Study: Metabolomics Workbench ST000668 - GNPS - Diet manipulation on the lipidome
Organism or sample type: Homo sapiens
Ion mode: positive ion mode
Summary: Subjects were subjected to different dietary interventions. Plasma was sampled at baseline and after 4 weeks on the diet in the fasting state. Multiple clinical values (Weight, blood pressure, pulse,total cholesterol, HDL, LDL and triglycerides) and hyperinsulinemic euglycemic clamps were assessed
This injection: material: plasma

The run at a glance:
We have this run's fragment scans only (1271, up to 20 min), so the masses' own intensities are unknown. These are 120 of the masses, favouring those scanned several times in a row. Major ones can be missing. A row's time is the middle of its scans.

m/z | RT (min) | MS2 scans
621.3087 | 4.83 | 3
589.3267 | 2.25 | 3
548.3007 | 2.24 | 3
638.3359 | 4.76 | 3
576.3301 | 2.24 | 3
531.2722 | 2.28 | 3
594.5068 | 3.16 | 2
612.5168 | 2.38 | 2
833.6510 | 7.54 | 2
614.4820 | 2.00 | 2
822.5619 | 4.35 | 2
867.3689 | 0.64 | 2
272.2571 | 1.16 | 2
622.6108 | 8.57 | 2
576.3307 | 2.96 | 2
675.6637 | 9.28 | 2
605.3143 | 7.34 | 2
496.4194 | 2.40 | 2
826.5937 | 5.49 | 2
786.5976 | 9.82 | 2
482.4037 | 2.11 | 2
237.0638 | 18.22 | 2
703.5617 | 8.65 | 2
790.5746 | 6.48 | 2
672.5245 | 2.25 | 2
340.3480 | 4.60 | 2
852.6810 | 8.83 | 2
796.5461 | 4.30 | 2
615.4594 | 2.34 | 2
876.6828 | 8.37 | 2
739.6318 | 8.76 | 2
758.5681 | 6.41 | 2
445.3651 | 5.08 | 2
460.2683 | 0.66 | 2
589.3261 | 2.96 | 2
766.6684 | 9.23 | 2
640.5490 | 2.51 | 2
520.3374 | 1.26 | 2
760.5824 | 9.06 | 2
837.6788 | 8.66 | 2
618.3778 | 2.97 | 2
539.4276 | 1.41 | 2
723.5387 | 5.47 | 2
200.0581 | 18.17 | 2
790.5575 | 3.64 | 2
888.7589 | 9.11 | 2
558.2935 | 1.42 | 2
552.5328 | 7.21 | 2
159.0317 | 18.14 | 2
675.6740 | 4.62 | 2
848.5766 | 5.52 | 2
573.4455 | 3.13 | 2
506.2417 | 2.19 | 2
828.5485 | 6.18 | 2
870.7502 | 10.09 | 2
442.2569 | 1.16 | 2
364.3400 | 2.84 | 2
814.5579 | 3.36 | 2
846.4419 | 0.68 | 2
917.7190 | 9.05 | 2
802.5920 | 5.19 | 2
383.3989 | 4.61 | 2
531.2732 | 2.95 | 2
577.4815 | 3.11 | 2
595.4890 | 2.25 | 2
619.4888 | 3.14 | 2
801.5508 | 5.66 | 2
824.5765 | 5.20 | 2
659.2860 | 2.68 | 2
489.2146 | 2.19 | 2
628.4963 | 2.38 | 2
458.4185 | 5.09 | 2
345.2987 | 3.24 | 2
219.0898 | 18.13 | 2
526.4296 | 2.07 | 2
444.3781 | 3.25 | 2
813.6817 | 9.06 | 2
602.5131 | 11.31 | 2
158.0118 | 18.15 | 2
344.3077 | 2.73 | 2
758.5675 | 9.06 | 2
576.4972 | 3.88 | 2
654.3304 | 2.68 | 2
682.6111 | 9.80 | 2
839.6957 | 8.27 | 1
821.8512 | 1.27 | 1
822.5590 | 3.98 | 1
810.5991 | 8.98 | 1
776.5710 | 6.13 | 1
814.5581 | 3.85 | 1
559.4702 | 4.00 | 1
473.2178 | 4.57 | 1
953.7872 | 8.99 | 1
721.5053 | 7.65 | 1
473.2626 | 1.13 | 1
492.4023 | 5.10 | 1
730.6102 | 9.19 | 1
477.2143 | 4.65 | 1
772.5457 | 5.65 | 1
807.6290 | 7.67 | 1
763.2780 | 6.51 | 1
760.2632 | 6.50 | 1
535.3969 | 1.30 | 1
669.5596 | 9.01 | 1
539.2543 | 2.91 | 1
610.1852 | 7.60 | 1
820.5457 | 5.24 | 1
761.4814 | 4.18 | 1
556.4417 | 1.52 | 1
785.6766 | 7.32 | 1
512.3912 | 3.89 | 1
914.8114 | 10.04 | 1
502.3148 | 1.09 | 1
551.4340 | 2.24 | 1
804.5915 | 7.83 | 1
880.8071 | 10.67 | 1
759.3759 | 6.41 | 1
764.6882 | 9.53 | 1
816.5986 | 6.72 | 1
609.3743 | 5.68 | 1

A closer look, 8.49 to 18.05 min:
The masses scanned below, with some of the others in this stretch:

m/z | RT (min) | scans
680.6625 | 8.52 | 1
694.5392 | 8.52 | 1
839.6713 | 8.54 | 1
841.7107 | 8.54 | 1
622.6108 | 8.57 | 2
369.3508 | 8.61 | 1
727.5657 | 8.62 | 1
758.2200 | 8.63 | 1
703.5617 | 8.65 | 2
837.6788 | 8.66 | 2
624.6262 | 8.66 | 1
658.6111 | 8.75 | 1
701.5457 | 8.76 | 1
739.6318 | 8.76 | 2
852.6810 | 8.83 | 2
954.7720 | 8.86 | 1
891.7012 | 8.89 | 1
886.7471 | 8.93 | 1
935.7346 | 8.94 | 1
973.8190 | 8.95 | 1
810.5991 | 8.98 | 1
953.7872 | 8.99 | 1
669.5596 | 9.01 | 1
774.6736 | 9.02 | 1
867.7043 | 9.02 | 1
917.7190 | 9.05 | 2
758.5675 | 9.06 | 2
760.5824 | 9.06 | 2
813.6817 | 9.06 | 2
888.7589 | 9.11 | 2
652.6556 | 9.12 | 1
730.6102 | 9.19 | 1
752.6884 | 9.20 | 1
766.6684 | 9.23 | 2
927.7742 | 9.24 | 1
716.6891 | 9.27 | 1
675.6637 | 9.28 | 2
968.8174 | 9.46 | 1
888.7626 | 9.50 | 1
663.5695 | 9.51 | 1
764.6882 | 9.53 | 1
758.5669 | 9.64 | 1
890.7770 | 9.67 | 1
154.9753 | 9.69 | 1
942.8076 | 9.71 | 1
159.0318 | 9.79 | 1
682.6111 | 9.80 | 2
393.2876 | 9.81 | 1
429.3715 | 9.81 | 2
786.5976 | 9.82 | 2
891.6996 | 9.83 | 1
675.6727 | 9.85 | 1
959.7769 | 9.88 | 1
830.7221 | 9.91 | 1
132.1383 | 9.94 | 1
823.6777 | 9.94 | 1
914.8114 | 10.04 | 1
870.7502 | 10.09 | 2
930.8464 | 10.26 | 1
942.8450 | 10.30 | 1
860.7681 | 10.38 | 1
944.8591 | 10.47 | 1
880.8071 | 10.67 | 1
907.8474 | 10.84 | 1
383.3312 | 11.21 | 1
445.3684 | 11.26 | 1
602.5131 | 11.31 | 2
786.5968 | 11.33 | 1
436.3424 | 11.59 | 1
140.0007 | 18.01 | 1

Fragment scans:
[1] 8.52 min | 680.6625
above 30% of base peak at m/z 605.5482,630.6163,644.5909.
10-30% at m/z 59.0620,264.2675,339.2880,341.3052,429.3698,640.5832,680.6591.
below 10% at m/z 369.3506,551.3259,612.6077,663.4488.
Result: Likely inorganic or metal-containing ion. This scan alone may not settle the call.

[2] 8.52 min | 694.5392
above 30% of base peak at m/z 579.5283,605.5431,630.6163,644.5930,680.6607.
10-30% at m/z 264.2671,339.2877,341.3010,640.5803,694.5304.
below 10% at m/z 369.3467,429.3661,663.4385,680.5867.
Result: Tentative composition C37H77NO8P+. This scan alone may not settle the call. Much of the strong signal is not assigned to this ion.

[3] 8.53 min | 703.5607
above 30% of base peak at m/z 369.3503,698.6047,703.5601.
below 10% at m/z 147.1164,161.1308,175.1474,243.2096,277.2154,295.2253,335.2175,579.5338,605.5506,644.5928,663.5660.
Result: Tentative composition C45H76NaO4+.

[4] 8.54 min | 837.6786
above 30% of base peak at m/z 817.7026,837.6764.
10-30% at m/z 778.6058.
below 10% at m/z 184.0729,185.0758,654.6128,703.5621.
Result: Tentative composition C47H95N2NaO6P+.

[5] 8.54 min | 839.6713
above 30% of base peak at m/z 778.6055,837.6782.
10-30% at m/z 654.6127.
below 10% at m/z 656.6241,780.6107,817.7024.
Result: Tentative composition C47H95N2NaO6P+. The selected precursor is its M+2 isotope peak.

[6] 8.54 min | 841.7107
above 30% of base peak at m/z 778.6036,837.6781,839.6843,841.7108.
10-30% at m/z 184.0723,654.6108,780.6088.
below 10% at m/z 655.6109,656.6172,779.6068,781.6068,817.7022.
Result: Tentative composition C49H98N2O6P+. Much of the strong signal is not assigned to this ion.

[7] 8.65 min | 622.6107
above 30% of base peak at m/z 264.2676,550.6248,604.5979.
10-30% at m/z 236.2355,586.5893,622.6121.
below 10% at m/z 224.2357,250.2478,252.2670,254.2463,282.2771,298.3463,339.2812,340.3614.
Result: Assigned ions: 604.5979 C40H78NO2+, 550.6248 C38H80N+, 264.2676 C18H34N+, 236.2355 C16H30N+. Fragments are those of a ceramide. Mass fits Cer 18:1;O2/22:0, C40H79NO3, as [M+H]+.

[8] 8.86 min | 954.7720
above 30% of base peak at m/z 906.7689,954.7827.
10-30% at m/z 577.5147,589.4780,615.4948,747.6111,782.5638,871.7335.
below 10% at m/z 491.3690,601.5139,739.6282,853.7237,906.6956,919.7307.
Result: The ion is C57H105NNaO8+. Another ion of the same compound would help confirm this.

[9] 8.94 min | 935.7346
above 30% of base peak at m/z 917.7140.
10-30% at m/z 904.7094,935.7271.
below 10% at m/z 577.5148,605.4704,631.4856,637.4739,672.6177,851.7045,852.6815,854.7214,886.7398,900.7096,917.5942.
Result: Tentative composition C57H100NaO8+. Another ion of the same compound would help confirm this.

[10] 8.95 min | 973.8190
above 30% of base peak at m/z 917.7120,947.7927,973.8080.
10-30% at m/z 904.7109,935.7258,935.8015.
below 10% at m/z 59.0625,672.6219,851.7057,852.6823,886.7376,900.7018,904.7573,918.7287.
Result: Tentative composition C59H109N2O8+. Another ion of the same compound would help confirm this. Much of the strong signal is not assigned to this ion.

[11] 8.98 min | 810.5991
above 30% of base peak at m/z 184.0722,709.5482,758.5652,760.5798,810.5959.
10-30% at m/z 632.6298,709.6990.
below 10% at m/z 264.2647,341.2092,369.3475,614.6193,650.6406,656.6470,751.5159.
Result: Likely formula C46H84NO8P ([M+H]+, ion C46H85NO8P+). Class: Glycerophospholipids.

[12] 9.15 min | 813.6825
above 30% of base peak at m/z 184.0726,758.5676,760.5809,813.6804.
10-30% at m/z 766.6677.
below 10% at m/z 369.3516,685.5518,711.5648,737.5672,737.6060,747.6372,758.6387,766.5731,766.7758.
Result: Peaks explained: 758.6387 C44H89NO6P+, 711.5648 C42H80O6P+, 184.0726 C5H15NO4P+. Fragments are those of a sphingomyelin. Mass fits SM 42:2;O2, C47H93N2O6P, as [M+H]+. Only the total of carbons and double bonds is known.

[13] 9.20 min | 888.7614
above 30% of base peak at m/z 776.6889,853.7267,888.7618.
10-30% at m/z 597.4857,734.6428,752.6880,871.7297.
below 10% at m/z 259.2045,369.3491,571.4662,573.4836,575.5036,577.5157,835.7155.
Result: The ion is C55H102NO7+. Class: Glycerolipids.

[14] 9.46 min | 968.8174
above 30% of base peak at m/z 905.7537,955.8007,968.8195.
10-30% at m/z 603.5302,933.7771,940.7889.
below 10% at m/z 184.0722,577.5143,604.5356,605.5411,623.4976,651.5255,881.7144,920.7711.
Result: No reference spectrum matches. No confident formula. Mass differences fit C2H4 to 940.7889, H2O + NH3 to 933.7771.

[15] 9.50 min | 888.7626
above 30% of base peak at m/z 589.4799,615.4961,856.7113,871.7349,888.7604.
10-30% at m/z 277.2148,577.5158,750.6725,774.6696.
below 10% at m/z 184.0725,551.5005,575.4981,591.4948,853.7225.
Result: Peaks explained: 871.7349 C55H99O7+, 615.4961 C39H67O5+, 589.4799 C37H65O5+. Likely formula C55H98O7 ([M+NH4]+, ion C55H102NO7+). Class: Glycerolipids.

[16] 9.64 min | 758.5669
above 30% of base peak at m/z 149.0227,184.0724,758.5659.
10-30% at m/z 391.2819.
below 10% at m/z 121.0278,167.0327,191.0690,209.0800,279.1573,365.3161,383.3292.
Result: Peaks explained: 391.2819 C24H39O4+, 184.0724 C5H15NO4P+, 149.0227 C8H5O3+. Lipid: PC 34:2 (C42H80NO8P, [M+H]+).

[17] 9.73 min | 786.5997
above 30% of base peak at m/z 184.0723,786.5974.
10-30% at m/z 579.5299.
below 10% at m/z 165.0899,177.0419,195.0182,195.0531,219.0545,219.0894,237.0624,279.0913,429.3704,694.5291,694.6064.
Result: Fragment formulas: 579.5299 C37H71O4+, 429.3704 C29H49O2+, 184.0723 C5H15NO4P+, 165.0899 C10H13O2+. [M+H]+ of PC 36:2, C44H84NO8P (rule-based lipid annotation). Only the total of carbons and double bonds is known.

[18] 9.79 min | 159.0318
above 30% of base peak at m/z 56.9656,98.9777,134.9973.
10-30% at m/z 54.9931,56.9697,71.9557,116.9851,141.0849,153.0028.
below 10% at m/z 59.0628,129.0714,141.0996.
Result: Likely inorganic or metal-containing ion.

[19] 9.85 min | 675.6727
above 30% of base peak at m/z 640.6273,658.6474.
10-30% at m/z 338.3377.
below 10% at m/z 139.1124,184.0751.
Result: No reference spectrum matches. Formula candidates: C44H87N2O2+, score 0.84. Mass differences fit NH3 to 658.6474.

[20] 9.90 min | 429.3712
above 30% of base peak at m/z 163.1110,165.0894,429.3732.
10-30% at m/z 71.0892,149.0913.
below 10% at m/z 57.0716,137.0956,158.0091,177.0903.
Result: The ion is C29H49O2+. Class: Prenol lipids.
Candidates for C29H48O2 [M+H]+, with the chance of each: Cc1c(C)c2c(c(C)c1O)CCC(C)(C=CCC(C)CCCC(C)CCCC(C)C)O2 (0.26); none of these (0.74)

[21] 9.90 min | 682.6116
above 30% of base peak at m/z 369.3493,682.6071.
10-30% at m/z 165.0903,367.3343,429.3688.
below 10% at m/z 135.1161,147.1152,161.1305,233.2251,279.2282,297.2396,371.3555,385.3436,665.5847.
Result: Fragment formulas: 429.3688 C29H49O2+, 369.3493 C27H45+, 367.3343 C27H43+. The ion is C45H80NO3+. Class: Steroids and steroid derivatives.

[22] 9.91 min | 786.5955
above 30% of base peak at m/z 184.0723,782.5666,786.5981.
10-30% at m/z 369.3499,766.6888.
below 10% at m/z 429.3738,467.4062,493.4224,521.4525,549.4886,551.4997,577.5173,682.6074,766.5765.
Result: Fragments are those of a phosphatidylcholine. Mass fits PC 36:2, C44H84NO8P, as [M+H]+.

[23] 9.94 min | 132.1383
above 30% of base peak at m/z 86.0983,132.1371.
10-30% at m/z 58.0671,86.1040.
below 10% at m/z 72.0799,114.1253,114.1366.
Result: Tentative composition C7H18NO+. This spectrum alone may not be enough to confirm it.

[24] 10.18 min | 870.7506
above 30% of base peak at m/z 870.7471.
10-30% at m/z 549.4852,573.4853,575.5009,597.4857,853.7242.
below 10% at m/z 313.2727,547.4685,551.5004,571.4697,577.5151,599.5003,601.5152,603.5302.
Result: Assigned product ions: 853.7242 C55H97O6+, 599.5003 C39H67O4+, 597.4857 C39H65O4+, 575.5009 C37H67O4+, 573.4853 C37H65O4+, 549.4852 C35H65O4+. Lipid: TG 52:5 (C55H96O6, [M+NH4]+).

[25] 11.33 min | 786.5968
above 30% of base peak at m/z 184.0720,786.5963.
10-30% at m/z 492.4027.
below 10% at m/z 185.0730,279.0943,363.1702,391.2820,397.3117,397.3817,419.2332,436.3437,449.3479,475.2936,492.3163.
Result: Lipid: PC 36:2 (C44H84NO8P, [M+H]+).

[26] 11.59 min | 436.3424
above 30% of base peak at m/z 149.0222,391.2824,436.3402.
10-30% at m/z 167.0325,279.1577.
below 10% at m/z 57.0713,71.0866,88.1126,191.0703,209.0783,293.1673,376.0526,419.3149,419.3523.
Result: Likely formula C26H42O4 ([M+NH4]+, ion C26H46NO4+). Class: Benzene and substituted derivatives.

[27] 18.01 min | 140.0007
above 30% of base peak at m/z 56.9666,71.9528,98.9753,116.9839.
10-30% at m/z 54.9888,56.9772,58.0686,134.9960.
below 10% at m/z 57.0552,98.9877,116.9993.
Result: Likely inorganic or metal-containing ion.

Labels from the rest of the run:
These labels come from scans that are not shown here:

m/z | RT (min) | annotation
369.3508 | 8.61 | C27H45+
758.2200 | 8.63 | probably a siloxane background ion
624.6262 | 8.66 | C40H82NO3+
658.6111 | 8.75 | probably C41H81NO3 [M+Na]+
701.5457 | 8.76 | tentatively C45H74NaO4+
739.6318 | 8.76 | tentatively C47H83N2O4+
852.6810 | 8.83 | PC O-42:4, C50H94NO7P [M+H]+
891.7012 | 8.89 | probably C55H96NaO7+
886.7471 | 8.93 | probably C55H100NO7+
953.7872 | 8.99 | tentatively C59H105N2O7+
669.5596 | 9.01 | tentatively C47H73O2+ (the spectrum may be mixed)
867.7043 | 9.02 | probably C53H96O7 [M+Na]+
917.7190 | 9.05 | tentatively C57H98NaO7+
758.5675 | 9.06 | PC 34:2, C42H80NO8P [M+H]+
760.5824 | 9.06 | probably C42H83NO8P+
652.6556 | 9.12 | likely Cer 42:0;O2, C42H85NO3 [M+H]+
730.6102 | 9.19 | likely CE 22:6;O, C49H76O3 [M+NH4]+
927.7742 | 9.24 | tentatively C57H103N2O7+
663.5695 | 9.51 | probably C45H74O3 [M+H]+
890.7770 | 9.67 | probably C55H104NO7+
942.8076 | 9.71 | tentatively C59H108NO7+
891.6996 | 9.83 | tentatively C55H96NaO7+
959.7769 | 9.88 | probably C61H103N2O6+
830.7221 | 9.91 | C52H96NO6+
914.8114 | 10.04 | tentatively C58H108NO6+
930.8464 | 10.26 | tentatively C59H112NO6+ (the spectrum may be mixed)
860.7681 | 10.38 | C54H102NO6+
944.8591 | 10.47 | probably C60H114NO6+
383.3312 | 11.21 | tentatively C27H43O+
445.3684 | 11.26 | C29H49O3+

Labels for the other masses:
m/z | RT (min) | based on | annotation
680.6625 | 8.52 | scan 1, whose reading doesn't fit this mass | unknown
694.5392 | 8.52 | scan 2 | tentatively C37H77NO8P+ (the spectrum may be mixed)
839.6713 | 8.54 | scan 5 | perhaps an isotope peak of C47H95N2NaO6P+
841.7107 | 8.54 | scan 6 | tentatively C49H98N2O6P+ (the spectrum may be mixed)
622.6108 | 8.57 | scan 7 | Cer 18:1;O2/22:0, C40H79NO3 [M+H]+
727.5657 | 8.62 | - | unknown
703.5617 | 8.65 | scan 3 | tentatively C45H76NaO4+
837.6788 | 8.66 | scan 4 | tentatively C47H95N2NaO6P+
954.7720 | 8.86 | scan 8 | probably C57H105NNaO8+
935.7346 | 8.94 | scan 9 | tentatively C57H100NaO8+
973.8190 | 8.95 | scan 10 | tentatively C59H109N2O8+ (the spectrum may be mixed)
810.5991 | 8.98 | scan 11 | probably C46H84NO8P [M+H]+
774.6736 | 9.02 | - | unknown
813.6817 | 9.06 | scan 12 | SM 42:2;O2, C47H93N2O6P [M+H]+
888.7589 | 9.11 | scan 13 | C55H102NO7+
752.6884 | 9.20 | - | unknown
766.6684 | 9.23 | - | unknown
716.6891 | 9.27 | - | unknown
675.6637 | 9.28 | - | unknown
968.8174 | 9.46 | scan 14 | unknown
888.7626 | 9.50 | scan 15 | probably C55H98O7 [M+NH4]+
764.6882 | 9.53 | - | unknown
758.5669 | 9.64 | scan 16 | PC 34:2, C42H80NO8P [M+H]+
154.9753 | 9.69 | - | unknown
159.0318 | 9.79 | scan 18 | probably an inorganic or metal-containing ion
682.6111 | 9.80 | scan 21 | C45H80NO3+
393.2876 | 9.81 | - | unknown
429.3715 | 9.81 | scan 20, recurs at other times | C29H49O2+ (perhaps background, or a peak's tail)
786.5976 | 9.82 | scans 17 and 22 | PC 36:2, C44H84NO8P [M+H]+
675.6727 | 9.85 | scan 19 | unknown
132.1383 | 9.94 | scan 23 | tentatively C7H18NO+
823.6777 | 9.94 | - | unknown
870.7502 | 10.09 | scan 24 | TG 52:5, C55H96O6 [M+NH4]+
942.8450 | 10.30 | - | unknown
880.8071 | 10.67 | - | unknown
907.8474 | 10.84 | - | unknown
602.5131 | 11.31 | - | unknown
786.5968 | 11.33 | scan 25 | PC 36:2, C44H84NO8P [M+H]+
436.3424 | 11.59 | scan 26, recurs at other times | probably C26H42O4 [M+NH4]+ (perhaps background, or a peak's tail)
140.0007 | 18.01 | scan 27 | probably an inorganic or metal-containing ion